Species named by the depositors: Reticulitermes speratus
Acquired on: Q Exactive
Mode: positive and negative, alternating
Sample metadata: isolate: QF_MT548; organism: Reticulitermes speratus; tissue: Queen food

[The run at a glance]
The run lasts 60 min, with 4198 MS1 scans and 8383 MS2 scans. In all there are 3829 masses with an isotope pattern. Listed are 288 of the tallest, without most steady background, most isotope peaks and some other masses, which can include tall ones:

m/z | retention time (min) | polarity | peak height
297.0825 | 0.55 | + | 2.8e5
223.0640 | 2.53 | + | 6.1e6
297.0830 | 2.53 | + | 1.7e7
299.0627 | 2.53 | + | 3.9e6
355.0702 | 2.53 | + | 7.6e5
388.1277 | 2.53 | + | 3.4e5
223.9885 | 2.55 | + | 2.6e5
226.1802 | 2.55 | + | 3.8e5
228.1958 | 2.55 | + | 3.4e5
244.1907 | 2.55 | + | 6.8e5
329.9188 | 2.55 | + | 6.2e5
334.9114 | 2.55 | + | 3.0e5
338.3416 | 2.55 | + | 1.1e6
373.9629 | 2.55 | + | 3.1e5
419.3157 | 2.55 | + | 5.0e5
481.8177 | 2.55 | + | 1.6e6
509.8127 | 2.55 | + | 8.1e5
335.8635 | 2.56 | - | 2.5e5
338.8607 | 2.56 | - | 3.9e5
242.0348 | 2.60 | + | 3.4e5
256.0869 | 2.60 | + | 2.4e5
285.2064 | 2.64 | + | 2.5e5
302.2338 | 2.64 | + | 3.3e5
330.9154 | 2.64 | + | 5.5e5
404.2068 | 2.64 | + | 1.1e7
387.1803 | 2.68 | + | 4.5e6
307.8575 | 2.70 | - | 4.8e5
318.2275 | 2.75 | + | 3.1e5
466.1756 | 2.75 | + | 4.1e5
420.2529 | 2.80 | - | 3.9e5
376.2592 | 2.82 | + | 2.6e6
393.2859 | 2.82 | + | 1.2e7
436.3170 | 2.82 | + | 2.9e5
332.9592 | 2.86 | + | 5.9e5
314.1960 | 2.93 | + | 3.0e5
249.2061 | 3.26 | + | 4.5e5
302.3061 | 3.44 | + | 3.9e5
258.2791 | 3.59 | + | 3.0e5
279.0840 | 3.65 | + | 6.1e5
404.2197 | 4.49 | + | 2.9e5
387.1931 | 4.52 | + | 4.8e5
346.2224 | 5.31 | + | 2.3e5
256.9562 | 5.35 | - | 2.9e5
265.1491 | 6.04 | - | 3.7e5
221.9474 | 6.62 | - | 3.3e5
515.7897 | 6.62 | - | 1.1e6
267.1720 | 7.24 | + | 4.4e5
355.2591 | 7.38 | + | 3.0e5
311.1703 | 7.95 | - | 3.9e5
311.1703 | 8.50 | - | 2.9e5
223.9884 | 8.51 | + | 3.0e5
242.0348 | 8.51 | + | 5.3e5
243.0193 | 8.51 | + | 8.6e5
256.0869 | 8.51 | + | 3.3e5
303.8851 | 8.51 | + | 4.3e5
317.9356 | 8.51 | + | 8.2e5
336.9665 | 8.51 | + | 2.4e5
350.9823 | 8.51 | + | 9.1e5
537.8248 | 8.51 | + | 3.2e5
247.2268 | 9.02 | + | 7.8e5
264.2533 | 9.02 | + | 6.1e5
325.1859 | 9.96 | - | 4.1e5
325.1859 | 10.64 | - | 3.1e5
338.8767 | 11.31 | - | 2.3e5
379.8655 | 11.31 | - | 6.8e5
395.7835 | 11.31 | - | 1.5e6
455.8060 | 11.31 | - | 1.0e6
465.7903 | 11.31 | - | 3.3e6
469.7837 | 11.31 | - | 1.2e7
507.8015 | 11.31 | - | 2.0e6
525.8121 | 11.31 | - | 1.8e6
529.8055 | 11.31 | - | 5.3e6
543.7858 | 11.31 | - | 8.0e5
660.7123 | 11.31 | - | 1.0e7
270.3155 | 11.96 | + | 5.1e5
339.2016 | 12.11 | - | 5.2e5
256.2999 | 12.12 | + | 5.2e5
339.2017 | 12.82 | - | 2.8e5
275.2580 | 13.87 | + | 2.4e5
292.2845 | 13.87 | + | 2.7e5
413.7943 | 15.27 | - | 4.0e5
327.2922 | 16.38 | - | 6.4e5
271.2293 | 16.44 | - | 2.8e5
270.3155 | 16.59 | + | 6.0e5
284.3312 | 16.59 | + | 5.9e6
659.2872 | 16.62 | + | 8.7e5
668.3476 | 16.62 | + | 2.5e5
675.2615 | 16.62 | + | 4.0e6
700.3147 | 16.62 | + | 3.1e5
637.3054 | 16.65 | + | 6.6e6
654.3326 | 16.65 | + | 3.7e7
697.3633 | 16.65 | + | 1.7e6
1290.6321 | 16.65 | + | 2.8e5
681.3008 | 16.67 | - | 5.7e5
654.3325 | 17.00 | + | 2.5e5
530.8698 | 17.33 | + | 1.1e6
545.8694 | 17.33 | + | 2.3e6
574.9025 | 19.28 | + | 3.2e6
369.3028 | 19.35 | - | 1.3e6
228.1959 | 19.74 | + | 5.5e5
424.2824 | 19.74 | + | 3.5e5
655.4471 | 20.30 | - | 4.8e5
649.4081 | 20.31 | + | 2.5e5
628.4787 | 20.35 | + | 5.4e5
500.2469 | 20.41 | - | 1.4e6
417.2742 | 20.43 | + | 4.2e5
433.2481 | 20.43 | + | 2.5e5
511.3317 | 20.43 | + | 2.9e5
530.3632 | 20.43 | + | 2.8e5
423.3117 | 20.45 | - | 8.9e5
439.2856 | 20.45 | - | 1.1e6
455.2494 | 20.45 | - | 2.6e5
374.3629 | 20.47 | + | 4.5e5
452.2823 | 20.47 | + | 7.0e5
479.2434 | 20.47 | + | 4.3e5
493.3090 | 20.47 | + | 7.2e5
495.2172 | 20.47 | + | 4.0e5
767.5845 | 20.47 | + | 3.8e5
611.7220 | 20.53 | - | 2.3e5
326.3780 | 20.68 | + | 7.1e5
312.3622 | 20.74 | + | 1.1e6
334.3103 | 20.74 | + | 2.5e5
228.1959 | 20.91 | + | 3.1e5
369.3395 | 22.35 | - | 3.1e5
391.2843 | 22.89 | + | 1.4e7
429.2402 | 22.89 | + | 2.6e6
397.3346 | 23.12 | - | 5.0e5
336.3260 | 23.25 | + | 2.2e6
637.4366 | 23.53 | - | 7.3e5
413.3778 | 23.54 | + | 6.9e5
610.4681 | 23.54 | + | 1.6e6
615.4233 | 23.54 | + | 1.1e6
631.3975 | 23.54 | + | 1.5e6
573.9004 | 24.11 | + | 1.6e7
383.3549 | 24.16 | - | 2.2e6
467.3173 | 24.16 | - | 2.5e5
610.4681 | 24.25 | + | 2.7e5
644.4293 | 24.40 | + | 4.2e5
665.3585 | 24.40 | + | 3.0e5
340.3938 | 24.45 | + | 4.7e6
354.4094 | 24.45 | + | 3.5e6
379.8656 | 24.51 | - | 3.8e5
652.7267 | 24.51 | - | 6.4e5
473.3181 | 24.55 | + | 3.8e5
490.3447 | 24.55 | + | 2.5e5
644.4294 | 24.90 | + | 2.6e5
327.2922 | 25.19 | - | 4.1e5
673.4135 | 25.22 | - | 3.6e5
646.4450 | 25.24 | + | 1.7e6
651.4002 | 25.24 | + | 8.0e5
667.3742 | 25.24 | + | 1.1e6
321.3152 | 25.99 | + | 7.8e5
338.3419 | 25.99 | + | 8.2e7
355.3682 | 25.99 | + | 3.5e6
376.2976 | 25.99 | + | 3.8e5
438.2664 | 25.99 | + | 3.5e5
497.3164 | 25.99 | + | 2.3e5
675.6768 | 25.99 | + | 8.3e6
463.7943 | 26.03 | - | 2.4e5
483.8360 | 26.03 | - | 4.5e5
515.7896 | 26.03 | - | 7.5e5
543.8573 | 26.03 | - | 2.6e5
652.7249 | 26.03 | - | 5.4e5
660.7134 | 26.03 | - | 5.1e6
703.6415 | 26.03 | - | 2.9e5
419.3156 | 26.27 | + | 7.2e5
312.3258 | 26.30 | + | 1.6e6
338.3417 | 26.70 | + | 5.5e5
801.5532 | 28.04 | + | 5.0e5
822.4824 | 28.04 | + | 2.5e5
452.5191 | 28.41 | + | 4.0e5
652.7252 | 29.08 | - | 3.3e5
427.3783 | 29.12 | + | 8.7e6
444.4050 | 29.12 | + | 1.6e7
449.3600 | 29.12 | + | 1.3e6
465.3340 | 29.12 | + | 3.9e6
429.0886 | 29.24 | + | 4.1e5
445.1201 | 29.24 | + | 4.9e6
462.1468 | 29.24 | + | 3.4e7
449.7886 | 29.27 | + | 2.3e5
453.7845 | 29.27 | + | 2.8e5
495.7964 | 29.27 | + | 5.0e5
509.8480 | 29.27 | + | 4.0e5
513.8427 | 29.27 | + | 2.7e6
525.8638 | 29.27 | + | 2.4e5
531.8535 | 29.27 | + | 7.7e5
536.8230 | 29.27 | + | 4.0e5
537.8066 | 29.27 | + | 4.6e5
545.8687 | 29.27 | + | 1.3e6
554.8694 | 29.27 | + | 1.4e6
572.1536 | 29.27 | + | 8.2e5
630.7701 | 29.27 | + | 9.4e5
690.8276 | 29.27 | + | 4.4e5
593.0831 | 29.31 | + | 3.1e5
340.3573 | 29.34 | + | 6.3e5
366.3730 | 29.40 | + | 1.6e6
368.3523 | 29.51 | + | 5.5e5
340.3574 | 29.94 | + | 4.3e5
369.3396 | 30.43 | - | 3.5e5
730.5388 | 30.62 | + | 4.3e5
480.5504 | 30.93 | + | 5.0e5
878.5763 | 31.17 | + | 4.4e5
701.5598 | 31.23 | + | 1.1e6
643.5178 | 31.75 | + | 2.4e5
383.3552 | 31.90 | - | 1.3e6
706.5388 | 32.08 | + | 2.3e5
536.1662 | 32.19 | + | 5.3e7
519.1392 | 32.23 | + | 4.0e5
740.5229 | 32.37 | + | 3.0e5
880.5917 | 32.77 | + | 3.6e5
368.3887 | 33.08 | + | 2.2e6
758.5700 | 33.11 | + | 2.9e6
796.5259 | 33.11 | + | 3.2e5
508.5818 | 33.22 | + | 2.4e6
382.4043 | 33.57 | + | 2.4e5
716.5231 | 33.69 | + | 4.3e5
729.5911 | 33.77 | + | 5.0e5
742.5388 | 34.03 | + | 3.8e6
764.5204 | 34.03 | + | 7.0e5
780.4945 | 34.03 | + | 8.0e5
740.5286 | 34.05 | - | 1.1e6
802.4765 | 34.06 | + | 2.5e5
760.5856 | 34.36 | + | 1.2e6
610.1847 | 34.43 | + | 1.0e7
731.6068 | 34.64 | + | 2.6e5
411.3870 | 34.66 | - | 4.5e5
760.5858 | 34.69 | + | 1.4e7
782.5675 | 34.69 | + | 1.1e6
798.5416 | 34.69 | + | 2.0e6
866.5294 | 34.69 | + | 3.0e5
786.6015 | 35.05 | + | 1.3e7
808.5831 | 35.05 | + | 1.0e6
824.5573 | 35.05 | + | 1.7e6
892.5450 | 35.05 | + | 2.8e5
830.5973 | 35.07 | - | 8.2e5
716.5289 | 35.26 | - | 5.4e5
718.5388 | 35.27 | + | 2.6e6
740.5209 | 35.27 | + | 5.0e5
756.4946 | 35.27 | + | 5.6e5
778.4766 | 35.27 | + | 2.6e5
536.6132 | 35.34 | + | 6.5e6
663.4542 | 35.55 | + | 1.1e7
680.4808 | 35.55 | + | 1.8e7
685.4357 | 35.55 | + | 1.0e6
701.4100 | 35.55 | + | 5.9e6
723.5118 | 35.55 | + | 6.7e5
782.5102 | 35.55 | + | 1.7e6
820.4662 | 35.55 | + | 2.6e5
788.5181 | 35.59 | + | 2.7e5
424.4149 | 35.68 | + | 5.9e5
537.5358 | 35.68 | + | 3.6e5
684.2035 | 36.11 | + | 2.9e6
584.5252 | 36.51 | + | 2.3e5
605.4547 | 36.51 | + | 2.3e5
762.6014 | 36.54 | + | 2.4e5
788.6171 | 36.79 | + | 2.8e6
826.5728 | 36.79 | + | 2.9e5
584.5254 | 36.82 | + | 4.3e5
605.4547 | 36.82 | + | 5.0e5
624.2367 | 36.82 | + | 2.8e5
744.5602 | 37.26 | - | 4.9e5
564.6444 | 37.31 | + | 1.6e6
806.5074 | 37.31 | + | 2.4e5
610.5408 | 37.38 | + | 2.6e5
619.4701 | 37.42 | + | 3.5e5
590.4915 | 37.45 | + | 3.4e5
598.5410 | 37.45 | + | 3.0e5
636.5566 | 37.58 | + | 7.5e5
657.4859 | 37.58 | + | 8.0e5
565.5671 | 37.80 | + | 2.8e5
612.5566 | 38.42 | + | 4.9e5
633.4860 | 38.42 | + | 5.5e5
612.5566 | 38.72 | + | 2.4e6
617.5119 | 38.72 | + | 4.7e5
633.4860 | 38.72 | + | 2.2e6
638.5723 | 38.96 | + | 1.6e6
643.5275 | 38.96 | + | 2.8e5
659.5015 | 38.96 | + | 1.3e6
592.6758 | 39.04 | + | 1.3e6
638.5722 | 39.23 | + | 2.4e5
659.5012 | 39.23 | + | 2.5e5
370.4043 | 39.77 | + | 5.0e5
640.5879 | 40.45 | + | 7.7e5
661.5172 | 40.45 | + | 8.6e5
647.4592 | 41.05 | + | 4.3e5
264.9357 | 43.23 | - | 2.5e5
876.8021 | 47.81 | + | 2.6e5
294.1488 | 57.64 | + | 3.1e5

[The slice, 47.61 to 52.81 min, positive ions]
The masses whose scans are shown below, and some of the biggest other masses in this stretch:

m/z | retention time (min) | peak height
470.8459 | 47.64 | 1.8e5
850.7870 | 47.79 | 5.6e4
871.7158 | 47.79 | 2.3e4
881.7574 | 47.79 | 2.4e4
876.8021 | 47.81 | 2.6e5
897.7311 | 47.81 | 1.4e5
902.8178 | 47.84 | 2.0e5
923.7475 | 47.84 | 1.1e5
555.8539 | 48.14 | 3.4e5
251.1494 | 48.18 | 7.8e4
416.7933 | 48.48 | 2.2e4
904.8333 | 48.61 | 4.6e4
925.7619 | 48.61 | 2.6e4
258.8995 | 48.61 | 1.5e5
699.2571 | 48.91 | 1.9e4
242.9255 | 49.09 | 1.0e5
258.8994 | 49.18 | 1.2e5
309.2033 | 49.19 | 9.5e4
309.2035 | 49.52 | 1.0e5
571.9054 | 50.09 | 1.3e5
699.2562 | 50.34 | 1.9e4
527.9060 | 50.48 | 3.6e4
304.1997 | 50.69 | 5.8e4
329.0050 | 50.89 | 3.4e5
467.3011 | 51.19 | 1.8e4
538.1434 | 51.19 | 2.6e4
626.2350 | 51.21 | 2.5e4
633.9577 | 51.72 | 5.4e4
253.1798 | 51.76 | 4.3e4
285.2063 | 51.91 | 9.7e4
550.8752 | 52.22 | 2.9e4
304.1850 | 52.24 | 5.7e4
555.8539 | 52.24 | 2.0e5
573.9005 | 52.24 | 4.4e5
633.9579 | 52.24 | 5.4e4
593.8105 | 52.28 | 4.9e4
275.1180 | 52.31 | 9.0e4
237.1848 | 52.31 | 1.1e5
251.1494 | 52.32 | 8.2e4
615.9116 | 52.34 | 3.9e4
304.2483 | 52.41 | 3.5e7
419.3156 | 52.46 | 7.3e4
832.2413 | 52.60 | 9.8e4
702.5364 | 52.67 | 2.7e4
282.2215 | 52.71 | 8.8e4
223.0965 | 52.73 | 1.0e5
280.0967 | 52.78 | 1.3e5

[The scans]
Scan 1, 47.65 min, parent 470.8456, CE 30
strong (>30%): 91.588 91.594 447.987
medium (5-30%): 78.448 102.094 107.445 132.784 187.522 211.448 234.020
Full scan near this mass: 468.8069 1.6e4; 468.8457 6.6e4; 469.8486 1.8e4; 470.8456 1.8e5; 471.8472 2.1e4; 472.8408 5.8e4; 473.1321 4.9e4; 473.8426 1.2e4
Reads as inorganic or metal-containing ion. This scan alone may not settle the call. Confidence 0.78.

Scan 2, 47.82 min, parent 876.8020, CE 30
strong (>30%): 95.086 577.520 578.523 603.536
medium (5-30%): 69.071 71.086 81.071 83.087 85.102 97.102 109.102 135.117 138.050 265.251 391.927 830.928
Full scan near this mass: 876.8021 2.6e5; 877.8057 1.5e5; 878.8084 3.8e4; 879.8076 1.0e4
Level 3: TG 52:2 | C55H102O6 | [M+NH4]+.
Peak formulas, by exact mass:
69.071 C5H9+
71.086 C5H11+
81.071 C6H9+
83.087 C6H11+
85.102 C6H13+
95.086 C7H11+
97.102 C7H13+
109.102 C8H13+
135.117 C10H15+
577.520 C37H69O4+
603.536 C39H71O4+

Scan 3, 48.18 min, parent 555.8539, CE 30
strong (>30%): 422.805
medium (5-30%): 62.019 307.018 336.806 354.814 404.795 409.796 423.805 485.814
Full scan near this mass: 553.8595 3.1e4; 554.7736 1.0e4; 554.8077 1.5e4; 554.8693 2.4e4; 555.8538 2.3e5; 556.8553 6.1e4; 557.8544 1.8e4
Reads as inorganic or metal-containing ion. Confidence 0.80.

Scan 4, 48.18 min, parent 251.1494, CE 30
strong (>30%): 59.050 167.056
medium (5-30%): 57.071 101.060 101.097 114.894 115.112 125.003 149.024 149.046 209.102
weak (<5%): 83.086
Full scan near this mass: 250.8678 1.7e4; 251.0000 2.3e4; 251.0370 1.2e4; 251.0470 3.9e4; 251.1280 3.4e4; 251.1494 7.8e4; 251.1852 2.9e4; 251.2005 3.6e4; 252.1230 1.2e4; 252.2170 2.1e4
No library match. No confident formula. The spectrum may be mixed.

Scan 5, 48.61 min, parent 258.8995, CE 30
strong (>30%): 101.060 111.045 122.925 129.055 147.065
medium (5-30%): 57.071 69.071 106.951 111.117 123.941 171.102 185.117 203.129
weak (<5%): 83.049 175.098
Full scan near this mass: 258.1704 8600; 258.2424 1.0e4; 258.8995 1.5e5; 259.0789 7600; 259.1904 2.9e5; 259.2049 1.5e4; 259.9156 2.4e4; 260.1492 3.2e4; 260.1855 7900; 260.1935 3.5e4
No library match. No confident formula. The spectrum may be mixed.

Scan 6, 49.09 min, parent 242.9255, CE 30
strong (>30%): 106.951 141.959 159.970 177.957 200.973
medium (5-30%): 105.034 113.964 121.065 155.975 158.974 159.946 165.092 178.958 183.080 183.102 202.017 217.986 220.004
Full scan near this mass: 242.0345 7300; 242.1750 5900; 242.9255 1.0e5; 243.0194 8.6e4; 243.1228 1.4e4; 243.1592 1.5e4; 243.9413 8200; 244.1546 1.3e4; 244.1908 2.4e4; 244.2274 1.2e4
Reads as inorganic or metal-containing ion. Confidence 0.80. The spectrum may be mixed.

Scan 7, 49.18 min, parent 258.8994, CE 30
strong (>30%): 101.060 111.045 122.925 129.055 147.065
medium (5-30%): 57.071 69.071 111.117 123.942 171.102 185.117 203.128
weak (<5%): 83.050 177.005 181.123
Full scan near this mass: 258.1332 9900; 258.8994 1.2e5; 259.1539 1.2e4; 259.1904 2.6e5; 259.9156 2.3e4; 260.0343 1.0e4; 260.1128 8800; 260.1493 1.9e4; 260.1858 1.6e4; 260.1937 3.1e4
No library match. No confident formula. The spectrum may be mixed.

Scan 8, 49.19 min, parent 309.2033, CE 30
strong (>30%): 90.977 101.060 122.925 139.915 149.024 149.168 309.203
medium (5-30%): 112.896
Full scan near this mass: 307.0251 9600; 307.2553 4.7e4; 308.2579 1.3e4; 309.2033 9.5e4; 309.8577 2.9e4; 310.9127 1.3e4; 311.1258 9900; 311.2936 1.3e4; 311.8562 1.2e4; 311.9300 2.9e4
Ion formula probably C16H30NaO4+. Another ion of the same compound would help confirm this.

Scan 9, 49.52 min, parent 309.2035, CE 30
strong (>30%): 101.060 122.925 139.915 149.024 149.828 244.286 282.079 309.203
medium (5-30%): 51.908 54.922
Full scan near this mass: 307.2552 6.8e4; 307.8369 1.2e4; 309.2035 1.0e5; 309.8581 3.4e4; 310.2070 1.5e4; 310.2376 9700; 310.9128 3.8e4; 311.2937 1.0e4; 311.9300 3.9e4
Composition C16H30NaO4+; not identified further. Another ion of the same compound would help confirm this. Much of the strong signal is not assigned to this ion.

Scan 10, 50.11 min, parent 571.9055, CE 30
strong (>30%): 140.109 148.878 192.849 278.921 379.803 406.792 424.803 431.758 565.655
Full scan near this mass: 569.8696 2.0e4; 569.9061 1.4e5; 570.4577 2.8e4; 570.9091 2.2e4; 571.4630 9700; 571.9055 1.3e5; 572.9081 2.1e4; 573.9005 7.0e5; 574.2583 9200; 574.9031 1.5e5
Reads as inorganic or metal-containing ion. Confidence 0.65.

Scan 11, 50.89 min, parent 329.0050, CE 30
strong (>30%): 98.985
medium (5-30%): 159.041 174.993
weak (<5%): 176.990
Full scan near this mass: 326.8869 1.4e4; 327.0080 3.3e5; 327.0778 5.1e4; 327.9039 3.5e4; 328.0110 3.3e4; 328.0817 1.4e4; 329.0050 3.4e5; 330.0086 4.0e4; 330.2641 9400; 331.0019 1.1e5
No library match. Candidate ion formulas, none certain: C6H11N4O8P2+, score 0.18; C7H11ClN4O7P+, score 0.12.

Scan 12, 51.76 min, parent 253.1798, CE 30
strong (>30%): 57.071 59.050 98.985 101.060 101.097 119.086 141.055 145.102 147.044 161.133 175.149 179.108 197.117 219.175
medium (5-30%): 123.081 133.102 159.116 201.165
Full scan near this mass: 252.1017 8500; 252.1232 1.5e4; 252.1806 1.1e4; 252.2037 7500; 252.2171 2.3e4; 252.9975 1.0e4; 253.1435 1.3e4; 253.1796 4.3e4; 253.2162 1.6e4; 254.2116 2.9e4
C15H25O3+; most likely C15H24O3 as [M+H]+. No structure assigned. Confidence 0.92.
Peak formulas, by exact mass:
57.071 C4H9+
59.050 C3H7O+
101.060 C5H9O2+
101.097 C6H13O+
119.086 C9H11+
123.081 C8H11O+
133.102 C10H13+
141.055 C7H9O3+
161.133 C12H17+ (loss of C3H8O3)
175.149 C13H19+ (loss of C2H6O3)
179.108 C11H15O2+ (loss of C4H10O)
197.117 C11H17O3+ (loss of C4H8)

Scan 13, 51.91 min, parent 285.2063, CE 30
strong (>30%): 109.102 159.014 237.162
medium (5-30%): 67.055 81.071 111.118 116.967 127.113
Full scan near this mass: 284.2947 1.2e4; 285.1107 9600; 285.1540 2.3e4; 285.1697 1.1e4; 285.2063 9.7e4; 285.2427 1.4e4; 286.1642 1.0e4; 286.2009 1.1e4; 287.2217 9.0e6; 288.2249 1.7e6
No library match. No confident formula.

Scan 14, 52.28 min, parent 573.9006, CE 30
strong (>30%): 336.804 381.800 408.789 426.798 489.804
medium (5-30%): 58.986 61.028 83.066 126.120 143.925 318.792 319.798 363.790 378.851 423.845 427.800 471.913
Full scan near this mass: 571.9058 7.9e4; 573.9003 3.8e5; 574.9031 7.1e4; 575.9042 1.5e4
Reads as inorganic or metal-containing ion. Confidence 0.80.

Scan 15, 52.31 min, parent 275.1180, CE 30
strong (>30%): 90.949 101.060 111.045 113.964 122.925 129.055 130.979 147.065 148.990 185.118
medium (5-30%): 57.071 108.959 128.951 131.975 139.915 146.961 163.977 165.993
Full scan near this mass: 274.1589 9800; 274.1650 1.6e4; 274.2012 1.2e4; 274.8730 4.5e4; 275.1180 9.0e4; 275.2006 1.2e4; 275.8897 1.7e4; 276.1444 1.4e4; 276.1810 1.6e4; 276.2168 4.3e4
Likely iron adduct ion: FeC12H24N2Na+. Confidence 0.88.

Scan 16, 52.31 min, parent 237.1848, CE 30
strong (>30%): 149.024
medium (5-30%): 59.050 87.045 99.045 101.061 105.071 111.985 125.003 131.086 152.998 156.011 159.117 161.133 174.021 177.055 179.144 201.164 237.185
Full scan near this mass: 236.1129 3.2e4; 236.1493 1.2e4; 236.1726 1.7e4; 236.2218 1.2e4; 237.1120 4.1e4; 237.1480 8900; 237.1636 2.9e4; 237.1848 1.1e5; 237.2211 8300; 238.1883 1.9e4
C15H25O2+; most likely C15H24O2 as [M+H]+. No structure assigned. Much of the strong signal is not assigned to this ion.

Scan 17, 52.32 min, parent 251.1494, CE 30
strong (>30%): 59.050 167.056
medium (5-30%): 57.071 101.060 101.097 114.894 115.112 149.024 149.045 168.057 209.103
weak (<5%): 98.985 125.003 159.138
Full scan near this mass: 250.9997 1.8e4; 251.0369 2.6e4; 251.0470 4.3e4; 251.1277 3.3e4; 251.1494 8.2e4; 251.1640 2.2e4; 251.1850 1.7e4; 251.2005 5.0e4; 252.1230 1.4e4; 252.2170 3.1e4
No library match. No confident formula. The spectrum may be mixed.

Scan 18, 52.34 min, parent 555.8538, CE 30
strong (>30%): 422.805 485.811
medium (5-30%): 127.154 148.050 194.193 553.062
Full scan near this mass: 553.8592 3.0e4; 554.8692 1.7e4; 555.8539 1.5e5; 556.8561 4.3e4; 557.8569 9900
Reads as inorganic or metal-containing ion. This scan alone may not settle the call. Confidence 0.78.

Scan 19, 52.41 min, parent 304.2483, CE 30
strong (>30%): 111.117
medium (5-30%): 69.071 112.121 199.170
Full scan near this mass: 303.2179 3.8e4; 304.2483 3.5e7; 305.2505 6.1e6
[M+NH4]+ of C16H30O4, probably 2,2,4-Trimethyl-1,3-pentadienol diisobutyrate, CC(C)C(=O)OCC(C)(C)C(OC(=O)C(C)C)C(C)C. Confidence 0.87.
Chance of each structure for C16H30O4 [M+NH4]+:
2,2,4-Trimethyl-1,3-pentadienol diisobutyrate, CC(C)C(=O)OCC(C)(C)C(OC(=O)C(C)C)C(C)C, p=87%
(3-butanoyloxy-2,2,4-trimethylpentyl) butanoate, CCCC(=O)OCC(C)(C)C(OC(=O)CCC)C(C)C, p=4%
not listed, p=9%
Peak formulas, by exact mass:
69.071 C5H9+
111.117 C8H15+
199.170 C12H23O2+

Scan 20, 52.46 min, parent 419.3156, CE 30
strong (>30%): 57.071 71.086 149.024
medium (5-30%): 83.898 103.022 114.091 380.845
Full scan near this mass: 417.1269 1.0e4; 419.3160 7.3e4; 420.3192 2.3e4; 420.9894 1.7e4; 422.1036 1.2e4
C26H43O4+; most likely C26H42O4 as [M+H]+. No structure assigned. Confidence 0.96.
Peak formulas, by exact mass:
57.071 C4H9+
71.086 C5H11+
149.024 C8H5O3+

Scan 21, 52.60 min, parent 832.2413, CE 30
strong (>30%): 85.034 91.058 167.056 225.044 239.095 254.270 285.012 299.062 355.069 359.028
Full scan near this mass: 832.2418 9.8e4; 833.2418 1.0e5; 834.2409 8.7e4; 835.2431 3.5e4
Reads as siloxane background ion. Confidence 0.95.

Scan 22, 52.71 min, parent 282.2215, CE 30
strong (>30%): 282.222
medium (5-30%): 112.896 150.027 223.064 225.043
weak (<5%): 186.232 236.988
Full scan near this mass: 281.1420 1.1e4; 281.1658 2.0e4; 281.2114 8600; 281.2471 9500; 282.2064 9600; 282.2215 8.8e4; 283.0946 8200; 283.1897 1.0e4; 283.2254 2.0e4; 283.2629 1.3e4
Reads as siloxane background ion. Confidence 0.95.

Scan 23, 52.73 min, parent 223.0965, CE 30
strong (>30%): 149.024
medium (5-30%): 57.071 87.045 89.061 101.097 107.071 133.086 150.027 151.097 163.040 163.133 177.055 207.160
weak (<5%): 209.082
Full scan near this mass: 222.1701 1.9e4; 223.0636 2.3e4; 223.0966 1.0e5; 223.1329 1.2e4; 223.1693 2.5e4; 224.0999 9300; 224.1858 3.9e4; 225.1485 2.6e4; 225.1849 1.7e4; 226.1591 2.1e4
[M+H]+ of C12H14O4, probably Diethyl phthalate, CCOC(=O)c1ccccc1C(=O)OCC. Confidence 0.85.
Chance of each structure for C12H14O4 [M+H]+:
Diethyl phthalate, CCOC(=O)c1ccccc1C(=O)OCC, p=85%
not listed, p=15%
Peak formulas, by exact mass:
57.071 C4H9+
87.045 C4H7O2+
89.061 C4H9O2+
107.071 C4H11O3+
149.024 C8H5O3+ (loss of C4H10O)
163.040 C9H7O3+ (loss of C3H8O)
177.055 C10H9O3+ (loss of C2H6O)
209.082 C11H13O4+ (loss of CH2)

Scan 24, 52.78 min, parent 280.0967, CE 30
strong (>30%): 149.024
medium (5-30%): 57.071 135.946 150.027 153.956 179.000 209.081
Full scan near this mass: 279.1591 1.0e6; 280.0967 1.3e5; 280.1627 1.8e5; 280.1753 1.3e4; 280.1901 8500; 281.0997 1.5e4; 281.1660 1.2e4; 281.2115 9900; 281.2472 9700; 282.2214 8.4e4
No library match. Candidate ion formulas, none certain: C17H14NO3+, score 0.44. The spectrum may be mixed.

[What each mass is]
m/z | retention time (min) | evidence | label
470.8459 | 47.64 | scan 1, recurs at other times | probably an inorganic or metal-containing ion (perhaps background, or a peak's tail)
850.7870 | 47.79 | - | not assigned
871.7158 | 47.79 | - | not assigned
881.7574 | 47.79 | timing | probably [M+Na]+ of the molecule that gives 876.8021 (TG 52:2)
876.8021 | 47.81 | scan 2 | TG 52:2, C55H102O6 [M+NH4]+
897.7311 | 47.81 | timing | probably [M+K]+ of the molecule that gives 876.8021 (TG 52:2)
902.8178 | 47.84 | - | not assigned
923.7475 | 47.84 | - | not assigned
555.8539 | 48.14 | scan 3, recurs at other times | probably an inorganic or metal-containing ion (perhaps background, or a peak's tail)
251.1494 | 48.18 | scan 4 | not assigned
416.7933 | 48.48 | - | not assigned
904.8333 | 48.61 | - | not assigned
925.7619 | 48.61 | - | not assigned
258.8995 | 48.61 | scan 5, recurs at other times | not assigned (perhaps background, or a peak's tail)
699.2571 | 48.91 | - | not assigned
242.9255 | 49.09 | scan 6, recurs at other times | probably an inorganic or metal-containing ion (perhaps background, or a peak's tail)
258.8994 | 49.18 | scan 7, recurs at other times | not assigned (perhaps background, or a peak's tail)
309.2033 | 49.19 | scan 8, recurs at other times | tentatively C16H30NaO4+ (perhaps background, or a peak's tail)
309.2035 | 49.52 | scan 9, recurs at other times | probably C16H30NaO4+ (the spectrum may be mixed) (perhaps background, or a peak's tail)
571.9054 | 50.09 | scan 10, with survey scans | probably an isotope peak of 569.9061
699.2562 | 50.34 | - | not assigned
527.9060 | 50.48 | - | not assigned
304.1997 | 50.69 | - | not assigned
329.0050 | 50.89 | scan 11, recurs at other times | not assigned (perhaps background, or a peak's tail)
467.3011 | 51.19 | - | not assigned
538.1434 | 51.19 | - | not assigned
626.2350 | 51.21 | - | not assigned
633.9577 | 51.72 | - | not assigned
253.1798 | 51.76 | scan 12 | probably C15H24O3 [M+H]+
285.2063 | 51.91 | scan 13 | not assigned
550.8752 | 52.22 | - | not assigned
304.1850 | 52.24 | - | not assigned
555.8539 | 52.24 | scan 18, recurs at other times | probably an inorganic or metal-containing ion (perhaps background, or a peak's tail)
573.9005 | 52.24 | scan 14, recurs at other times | probably an inorganic or metal-containing ion (perhaps background, or a peak's tail)
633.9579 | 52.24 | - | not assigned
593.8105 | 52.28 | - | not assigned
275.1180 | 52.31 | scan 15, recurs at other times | probably an iron adduct ion (perhaps background, or a peak's tail)
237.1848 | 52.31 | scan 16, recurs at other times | probably C15H24O2 [M+H]+ (the spectrum may be mixed) (perhaps background, or a peak's tail)
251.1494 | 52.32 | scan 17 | not assigned
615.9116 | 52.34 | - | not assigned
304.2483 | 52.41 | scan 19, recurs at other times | likely 2,2,4-Trimethyl-1,3-pentadienol diisobutyrate, C16H30O4 [M+NH4]+, usually a lab contaminant (perhaps background, or a peak's tail)
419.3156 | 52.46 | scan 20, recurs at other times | probably C26H42O4 [M+H]+ (perhaps background, or a peak's tail)
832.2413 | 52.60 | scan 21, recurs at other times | probably a siloxane background ion (perhaps background, or a peak's tail)
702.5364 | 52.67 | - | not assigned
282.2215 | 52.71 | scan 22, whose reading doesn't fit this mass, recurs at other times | not assigned (perhaps background, or a peak's tail)
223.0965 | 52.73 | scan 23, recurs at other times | likely Diethyl phthalate, C12H14O4 [M+H]+, usually a lab contaminant (perhaps background, or a peak's tail)
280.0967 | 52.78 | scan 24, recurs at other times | not assigned (perhaps background, or a peak's tail)

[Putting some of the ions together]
- At 47.81 min, 3 masses probably come from one molecule, TG 52:2 (C55H102O6): 876.8021 [M+NH4]+, 881.7574 [M+Na]+ and 897.7311 [M+K]+.